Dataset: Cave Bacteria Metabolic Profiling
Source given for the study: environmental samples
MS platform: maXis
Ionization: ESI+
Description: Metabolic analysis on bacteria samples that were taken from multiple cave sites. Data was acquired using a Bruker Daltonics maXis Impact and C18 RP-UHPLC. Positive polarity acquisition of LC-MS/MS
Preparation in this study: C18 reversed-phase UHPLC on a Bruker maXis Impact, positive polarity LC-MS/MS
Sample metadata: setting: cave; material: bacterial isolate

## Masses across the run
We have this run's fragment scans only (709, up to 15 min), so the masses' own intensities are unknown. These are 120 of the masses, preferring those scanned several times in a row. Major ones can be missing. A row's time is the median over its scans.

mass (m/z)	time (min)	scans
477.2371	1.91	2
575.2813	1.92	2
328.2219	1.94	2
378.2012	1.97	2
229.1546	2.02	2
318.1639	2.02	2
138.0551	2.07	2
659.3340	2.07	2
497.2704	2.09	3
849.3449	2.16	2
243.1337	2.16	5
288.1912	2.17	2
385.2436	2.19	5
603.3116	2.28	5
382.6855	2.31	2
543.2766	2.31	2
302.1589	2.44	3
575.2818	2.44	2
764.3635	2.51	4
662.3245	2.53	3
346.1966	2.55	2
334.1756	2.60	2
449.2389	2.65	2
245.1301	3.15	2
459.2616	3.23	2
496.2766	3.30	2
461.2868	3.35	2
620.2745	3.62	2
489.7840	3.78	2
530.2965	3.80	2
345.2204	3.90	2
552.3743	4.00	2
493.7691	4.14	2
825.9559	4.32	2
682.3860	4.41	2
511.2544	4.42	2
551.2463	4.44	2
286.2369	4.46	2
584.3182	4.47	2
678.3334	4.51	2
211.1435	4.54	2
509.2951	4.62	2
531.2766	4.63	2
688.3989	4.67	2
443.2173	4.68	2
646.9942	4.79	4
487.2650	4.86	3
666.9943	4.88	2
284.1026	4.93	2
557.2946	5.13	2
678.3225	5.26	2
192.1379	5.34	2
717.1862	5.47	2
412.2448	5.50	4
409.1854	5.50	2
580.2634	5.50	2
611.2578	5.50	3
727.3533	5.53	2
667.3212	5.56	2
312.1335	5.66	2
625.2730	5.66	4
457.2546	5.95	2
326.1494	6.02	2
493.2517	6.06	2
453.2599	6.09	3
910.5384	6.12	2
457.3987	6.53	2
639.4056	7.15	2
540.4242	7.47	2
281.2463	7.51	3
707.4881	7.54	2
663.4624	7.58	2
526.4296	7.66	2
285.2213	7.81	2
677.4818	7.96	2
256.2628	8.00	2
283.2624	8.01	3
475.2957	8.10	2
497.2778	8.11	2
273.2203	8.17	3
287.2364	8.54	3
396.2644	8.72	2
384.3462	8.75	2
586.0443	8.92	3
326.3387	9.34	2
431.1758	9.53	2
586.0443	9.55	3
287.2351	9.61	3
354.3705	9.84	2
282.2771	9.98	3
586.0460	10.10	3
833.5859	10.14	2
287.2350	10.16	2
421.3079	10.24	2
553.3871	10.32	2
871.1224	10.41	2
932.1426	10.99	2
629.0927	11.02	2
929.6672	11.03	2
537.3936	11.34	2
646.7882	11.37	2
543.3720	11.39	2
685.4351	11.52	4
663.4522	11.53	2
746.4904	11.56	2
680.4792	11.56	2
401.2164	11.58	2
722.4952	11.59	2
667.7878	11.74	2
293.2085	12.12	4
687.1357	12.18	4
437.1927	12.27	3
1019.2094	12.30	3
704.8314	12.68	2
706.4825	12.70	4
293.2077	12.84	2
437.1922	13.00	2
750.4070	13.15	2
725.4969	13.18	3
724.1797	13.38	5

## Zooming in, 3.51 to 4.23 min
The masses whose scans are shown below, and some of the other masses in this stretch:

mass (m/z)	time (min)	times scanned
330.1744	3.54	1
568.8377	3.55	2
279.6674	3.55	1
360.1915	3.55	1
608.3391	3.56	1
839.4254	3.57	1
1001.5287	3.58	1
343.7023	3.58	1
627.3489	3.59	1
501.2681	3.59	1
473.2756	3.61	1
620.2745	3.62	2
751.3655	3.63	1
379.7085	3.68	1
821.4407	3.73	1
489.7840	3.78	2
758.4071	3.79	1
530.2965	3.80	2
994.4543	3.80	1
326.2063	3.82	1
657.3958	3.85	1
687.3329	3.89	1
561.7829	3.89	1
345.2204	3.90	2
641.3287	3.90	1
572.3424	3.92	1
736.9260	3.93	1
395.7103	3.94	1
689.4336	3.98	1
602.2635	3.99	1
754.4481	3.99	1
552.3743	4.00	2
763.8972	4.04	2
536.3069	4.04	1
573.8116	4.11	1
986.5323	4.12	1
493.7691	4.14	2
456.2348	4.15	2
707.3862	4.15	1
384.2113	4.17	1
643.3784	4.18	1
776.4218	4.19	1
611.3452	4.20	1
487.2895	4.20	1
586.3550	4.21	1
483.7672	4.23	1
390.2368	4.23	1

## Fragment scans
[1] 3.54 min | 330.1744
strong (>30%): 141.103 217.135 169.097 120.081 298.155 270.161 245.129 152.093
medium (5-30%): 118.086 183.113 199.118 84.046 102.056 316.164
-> Low-mass fragments fit 118.086 C5H12NO2+, 102.056 C4H8NO2+, 84.046 C4H6NO+. Often a marker: 84.046 (glutamate or glutamine fragment); isomers are possible.

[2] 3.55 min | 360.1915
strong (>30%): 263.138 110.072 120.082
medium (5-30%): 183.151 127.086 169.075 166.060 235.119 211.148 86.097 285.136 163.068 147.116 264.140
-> Best ion formula, uncertain: C19H26N3O4+. The call may need more than this one scan.
Candidates for C19H25N3O4 [M+H]+, with the chance of each:
Pro-Phe-Pro, O=C(NC(Cc1ccccc1)C(=O)N1CCCC1C(=O)O)C1CCCN1 0.26
Phe-Pro-Pro, NC(Cc1ccccc1)C(=O)N1CCCC1C(=O)N1CCCC1C(=O)O 0.03
other 0.71

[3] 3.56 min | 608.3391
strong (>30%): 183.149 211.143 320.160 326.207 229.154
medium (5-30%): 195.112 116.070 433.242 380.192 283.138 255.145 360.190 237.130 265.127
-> Ion C28H46N7O8+, likely [M+H]+ of C28H45N7O8; structure open.

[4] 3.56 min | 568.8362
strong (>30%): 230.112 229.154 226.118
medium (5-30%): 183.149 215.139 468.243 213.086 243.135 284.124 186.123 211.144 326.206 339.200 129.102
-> Unknown.

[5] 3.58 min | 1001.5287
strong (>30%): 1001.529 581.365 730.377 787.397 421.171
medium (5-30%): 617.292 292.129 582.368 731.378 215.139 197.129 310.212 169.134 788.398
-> Ion C47H73N10O14+, likely [M+H]+ of C47H72N10O14; structure open. Class: Carboxylic acids and derivatives.
Candidates for C47H72N10O14 [M+H]+, with the chance of each:
CC(C)CC(NC(=O)C(NC(=O)C1CCCN1C(=O)C(CCC(=O)O)NC(=O)C(CCC(N)=O)NC(=O)C(N)Cc1ccc(O)cc1)C(C)C)C(=O)NCC(=O)N1CCCC1C(=O)NC(C(=O)O)C(C)C 0.43
other 0.57

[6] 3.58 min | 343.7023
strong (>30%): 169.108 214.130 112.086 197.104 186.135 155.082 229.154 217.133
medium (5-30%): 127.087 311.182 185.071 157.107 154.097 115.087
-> Low-mass fragments fit 115.087 C5H11N2O+.

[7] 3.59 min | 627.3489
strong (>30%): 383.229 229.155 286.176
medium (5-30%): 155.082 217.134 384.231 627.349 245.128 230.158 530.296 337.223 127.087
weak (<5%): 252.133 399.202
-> Assigned ions: 286.176 C13H24N3O4+, 229.155 C11H21N2O3+, 217.134 C13H17N2O+, 155.082 C7H11N2O2+. Likely Isoleucine, L-prolyl-phenylalanyl-prolylglycyl-prolyl-, CCC(C)C(NC(=O)C1CCCN1C(=O)CNC(=O)C1CCCN1C(=O)C(Cc1ccccc1)NC(=O)C1CCCN1)C(=O)O or a close isomer (C32H46N6O7, [M+H]+). Class: Polypeptides.

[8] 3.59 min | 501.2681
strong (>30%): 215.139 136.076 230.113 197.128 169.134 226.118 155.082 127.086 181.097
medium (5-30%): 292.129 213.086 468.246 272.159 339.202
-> Best ion formula, uncertain: C21H37N6O8+. The call may need more than this one scan.

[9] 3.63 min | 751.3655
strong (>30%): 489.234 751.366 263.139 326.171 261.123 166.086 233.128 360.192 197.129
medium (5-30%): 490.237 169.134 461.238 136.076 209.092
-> Peaks explained: 263.139 C14H19N2O3+, 261.123 C14H17N2O3+, 233.128 C13H17N2O2+, 166.086 C9H12NO2+. Likely CC(C)C(NC(=O)C1CCCN1C(=O)C(N)Cc1ccc(O)cc1)C(=O)NC(CCC(=O)O)C(=O)N1CCCC1C(=O)NC(Cc1ccccc1)C(=O)O or a close isomer (C38H50N6O10, [M+H]+). Class: Carboxylic acids and derivatives.

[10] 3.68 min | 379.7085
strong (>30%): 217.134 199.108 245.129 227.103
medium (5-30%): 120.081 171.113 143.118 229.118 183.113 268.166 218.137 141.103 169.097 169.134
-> No confident match or formula.

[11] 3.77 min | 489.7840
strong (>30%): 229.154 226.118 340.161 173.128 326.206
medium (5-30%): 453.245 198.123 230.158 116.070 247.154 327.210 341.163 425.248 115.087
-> Low-mass fragments fit 116.070 C5H10NO2+, 115.087 C5H11N2O+.

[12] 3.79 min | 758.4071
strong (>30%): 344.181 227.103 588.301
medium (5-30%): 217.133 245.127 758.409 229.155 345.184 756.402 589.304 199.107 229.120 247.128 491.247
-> Peaks explained: 229.155 C11H21N2O3+, 217.133 C13H17N2O+, 199.107 C9H15N2O3+. Ion C37H56N7O10+, likely [M+H]+ of C37H55N7O10; structure open. Class: Carboxylic acids and derivatives.
Candidates for C37H55N7O10 [M+H]+, with the chance of each:
CC(NC(=O)C(N)C(C)C)C(=O)N1CCCC1C(=O)NC(Cc1ccccc1)C(=O)N1CCCC1C(=O)NC(CCC(=O)O)C(=O)NC(C(=O)O)C(C)C (in silico) 0.22
other 0.78

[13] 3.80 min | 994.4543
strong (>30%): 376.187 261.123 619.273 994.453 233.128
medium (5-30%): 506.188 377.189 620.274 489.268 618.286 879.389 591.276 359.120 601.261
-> Best ion formula, uncertain: C47H64N9O15+.

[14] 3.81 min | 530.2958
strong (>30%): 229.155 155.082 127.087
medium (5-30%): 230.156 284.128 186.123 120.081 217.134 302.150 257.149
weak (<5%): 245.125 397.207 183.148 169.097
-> [M+H]+ of C27H39N5O6; a weak lead is CCC(C)C(NC(=O)C1CCCN1C(=O)C(Cc1ccccc1)NC(=O)C1CCCN1C(=O)CN)C(=O)O or something close to it. Class: Polypeptides.
Candidates for C27H39N5O6 [M+H]+, with the chance of each:
CCC(C)C(NC(=O)C1CCCN1C(=O)C(Cc1ccccc1)NC(=O)C1CCCN1C(=O)CN)C(=O)O 0.29
CC(C)CC(NC(=O)C1CCCN1C(=O)C(Cc1ccccc1)NC(=O)C1CCCN1C(=O)CN)C(=O)O 0.17
other 0.54

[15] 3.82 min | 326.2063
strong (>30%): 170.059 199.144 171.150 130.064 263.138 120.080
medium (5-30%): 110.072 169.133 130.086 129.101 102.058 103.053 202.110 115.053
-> Unknown.

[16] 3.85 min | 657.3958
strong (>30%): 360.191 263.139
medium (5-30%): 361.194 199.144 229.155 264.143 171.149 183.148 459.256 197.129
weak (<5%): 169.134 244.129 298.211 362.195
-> Fragment formulas: 263.139 C14H19N2O3+, 199.144 C10H19N2O2+. Likely CC(C)C(N)C(=O)NC(C(=O)NC(C(=O)N1CCCC1C(=O)N1CCCC1C(=O)NC(Cc1ccccc1)C(=O)O)C(C)C)C(C)C or a close isomer (C34H52N6O7, [M+H]+). Class: Polypeptides.

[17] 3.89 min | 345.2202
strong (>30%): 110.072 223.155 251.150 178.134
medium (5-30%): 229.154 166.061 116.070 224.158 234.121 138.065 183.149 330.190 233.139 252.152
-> Likely magnesium adduct ion: MgC13H34N2O5Na+.

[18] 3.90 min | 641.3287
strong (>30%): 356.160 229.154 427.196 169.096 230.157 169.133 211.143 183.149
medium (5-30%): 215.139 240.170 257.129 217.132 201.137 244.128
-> Assigned ions: 229.154 C11H21N2O3+, 169.133 C9H17N2O+. Ion C32H45N6O8+, likely [M+H]+ of C32H44N6O8; structure open.
Candidates for C32H44N6O8 [M+H]+, with the chance of each:
CC(NC(=O)C1CCCN1C(=O)C(Cc1ccccc1)NC(=O)C1CCC(=O)N1)C(=O)NC(C(=O)N1CCCC1C(=O)O)C(C)C (in silico) 0.10
other 0.90

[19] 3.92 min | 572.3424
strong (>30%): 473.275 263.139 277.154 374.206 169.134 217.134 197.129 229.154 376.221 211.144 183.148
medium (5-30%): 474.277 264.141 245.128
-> [M+H]+ of C30H45N5O6; a weak lead is CC(C)CC(NC(=O)C(Cc1ccccc1)NC(=O)C1CCCN1C(=O)C1CCCN1C(=O)C(N)C(C)C)C(=O)O or something close to it.

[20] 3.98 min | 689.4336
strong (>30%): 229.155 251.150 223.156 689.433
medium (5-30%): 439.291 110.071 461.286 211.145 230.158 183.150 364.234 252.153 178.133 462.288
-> Ion C34H57N8O7+, likely [M+H]+ of C34H56N8O7; structure open.
Candidates for C34H56N8O7 [M+H]+, with the chance of each:
CC(C)CC(NC(=O)C1CCCN1C(=O)C(CC(C)C)NC(=O)C1CCCN1C(=O)C(CC(C)C)NC(=O)C(N)Cc1cnc[nH]1)C(=O)O 0.28
other 0.72

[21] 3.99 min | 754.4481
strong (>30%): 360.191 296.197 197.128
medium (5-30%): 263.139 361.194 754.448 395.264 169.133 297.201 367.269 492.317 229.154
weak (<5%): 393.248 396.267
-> Assigned ions: 263.139 C14H19N2O3+, 229.154 C11H21N2O3+, 197.128 C10H17N2O2+, 169.133 C9H17N2O+. Ion C39H60N7O8+, likely [M+H]+ of C39H59N7O8; structure open. Class: Polypeptides.
Candidates for C39H59N7O8 [M+H]+, with the chance of each:
CC(C)C(N)C(=O)N1CCCC1C(=O)NC(C(=O)NC(C(=O)N1CCCC1C(=O)N1CCCC1C(=O)NC(Cc1ccccc1)C(=O)O)C(C)C)C(C)C (in silico) 0.12
other 0.88

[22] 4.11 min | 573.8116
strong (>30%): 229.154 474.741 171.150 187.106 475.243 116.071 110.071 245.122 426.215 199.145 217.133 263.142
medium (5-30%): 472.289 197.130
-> Low-mass fragments fit 116.071 C5H10NO2+.

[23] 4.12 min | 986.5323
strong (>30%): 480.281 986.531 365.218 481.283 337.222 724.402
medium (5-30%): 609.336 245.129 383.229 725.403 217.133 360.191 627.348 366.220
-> [M+H]+ of C51H71N9O11; a weak lead is CCC(C)C(NC(=O)C1CCCN1C(=O)CNC(=O)C1CCCN1C(=O)C(Cc1ccccc1)NC(=O)C1CCCN1C(=O)C(Cc1ccc(O)cc1)NC(=O)C(N)C(C)C)C(=O)N1CCCC1C(=O)O or something close to it. Class: Carboxylic acids and derivatives.

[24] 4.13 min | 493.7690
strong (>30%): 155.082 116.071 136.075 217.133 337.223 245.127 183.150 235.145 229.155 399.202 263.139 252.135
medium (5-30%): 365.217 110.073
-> Low-mass fragments fit 116.071 C5H10NO2+.

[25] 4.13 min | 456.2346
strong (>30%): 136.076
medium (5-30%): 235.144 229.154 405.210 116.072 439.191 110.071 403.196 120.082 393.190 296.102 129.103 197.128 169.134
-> Low-mass fragments fit 116.072 C5H10NO2+.

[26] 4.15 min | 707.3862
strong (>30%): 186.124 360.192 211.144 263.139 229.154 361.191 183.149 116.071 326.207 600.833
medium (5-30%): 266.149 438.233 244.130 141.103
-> Low-mass fragments fit 116.071 C5H10NO2+.

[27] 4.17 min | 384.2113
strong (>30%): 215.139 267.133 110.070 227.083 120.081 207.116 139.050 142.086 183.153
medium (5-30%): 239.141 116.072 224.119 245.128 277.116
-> Low-mass fragments fit 116.072 C5H10NO2+.

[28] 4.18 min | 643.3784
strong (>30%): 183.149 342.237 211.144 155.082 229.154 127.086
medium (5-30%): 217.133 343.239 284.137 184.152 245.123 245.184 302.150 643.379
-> Fragment formulas: 229.154 C11H21N2O3+, 217.133 C13H17N2O+, 211.144 C11H19N2O2+, 183.149 C10H19N2O+, 155.082 C7H11N2O2+, 127.086 C6H11N2O+. Ion C33H51N6O7+, likely [M+H]+ of C33H50N6O7; structure open. Class: Polypeptides.
Candidates for C33H50N6O7 [M+H]+, with the chance of each:
CCC(C)C(NC(=O)C(NC(=O)C1CCCN1C(=O)C(Cc1ccccc1)NC(=O)C1CCCN1C(=O)CN)C(C)CC)C(=O)O 0.09
CCC(C)C(NC(=O)C1CCCN1C(=O)C(Cc1ccccc1)NC(=O)C1CCCN1C(=O)CN)C(=O)NC(CC(C)C)C(=O)O 0.03
other 0.88

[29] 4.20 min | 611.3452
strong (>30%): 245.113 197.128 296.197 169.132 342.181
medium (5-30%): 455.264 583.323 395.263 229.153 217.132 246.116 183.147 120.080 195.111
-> No annotation.

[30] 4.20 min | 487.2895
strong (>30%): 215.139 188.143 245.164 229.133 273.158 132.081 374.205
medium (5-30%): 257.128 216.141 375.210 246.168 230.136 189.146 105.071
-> Ion C26H39N4O5+, likely [M+H]+ of C26H38N4O5; structure open.

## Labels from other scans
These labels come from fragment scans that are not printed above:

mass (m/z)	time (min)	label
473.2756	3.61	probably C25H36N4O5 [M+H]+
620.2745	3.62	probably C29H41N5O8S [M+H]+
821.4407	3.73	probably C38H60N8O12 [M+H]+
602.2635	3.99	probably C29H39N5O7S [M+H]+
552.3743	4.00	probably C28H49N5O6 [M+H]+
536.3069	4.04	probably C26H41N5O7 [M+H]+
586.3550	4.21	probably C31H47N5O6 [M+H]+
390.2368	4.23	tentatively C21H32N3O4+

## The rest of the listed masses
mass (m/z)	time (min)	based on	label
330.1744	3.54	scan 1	unassigned
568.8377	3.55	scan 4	unassigned
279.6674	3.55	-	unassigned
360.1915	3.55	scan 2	tentatively C19H26N3O4+
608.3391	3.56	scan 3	probably C28H45N7O8 [M+H]+
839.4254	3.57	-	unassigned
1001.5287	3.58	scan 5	probably C47H72N10O14 [M+H]+
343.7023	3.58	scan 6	unassigned
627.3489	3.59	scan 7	likely Isoleucine, L-prolyl-phenylalanyl-prolylglycyl-prolyl- or an isomer, C32H46N6O7 [M+H]+
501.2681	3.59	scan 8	tentatively C21H37N6O8+
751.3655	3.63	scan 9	likely CC(C)C(NC(=O)C1CCCN1C(=O)C(N)Cc1ccc(O)cc1)C(=O)NC(CCC(=O)O)C(=O)N1CCCC1C(=O)NC(Cc1ccccc1)C(=O)O or an isomer, C38H50N6O10 [M+H]+
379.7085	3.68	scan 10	unassigned
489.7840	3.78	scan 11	unassigned
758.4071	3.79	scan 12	probably C37H55N7O10 [M+H]+
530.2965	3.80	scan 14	tentatively CCC(C)C(NC(=O)C1CCCN1C(=O)C(Cc1ccccc1)NC(=O)C1CCCN1C(=O)CN)C(=O)O or an isomer, C27H39N5O6 [M+H]+
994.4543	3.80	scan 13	tentatively C47H64N9O15+
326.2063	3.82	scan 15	unassigned
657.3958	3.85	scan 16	likely CC(C)C(N)C(=O)NC(C(=O)NC(C(=O)N1CCCC1C(=O)N1CCCC1C(=O)NC(Cc1ccccc1)C(=O)O)C(C)C)C(C)C or an isomer, C34H52N6O7 [M+H]+
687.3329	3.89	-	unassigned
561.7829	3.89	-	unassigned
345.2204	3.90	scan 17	probably a magnesium adduct ion
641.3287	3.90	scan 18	probably C32H44N6O8 [M+H]+
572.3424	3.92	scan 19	tentatively CC(C)CC(NC(=O)C(Cc1ccccc1)NC(=O)C1CCCN1C(=O)C1CCCN1C(=O)C(N)C(C)C)C(=O)O or an isomer, C30H45N5O6 [M+H]+
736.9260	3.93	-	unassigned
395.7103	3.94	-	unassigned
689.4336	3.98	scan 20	probably C34H56N8O7 [M+H]+
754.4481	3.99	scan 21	probably C39H59N7O8 [M+H]+
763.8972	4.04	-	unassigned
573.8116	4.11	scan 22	unassigned
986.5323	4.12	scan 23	tentatively CCC(C)C(NC(=O)C1CCCN1C(=O)CNC(=O)C1CCCN1C(=O)C(Cc1ccccc1)NC(=O)C1CCCN1C(=O)C(Cc1ccc(O)cc1)NC(=O)C(N)C(C)C)C(=O)N1CCCC1C(=O)O or an isomer, C51H71N9O11 [M+H]+
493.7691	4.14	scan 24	unassigned
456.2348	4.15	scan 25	unassigned
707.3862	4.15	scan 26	unassigned
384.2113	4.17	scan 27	unassigned
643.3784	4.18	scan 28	probably C33H50N6O7 [M+H]+
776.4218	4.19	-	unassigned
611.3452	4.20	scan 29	unassigned
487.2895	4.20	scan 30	probably C26H38N4O5 [M+H]+
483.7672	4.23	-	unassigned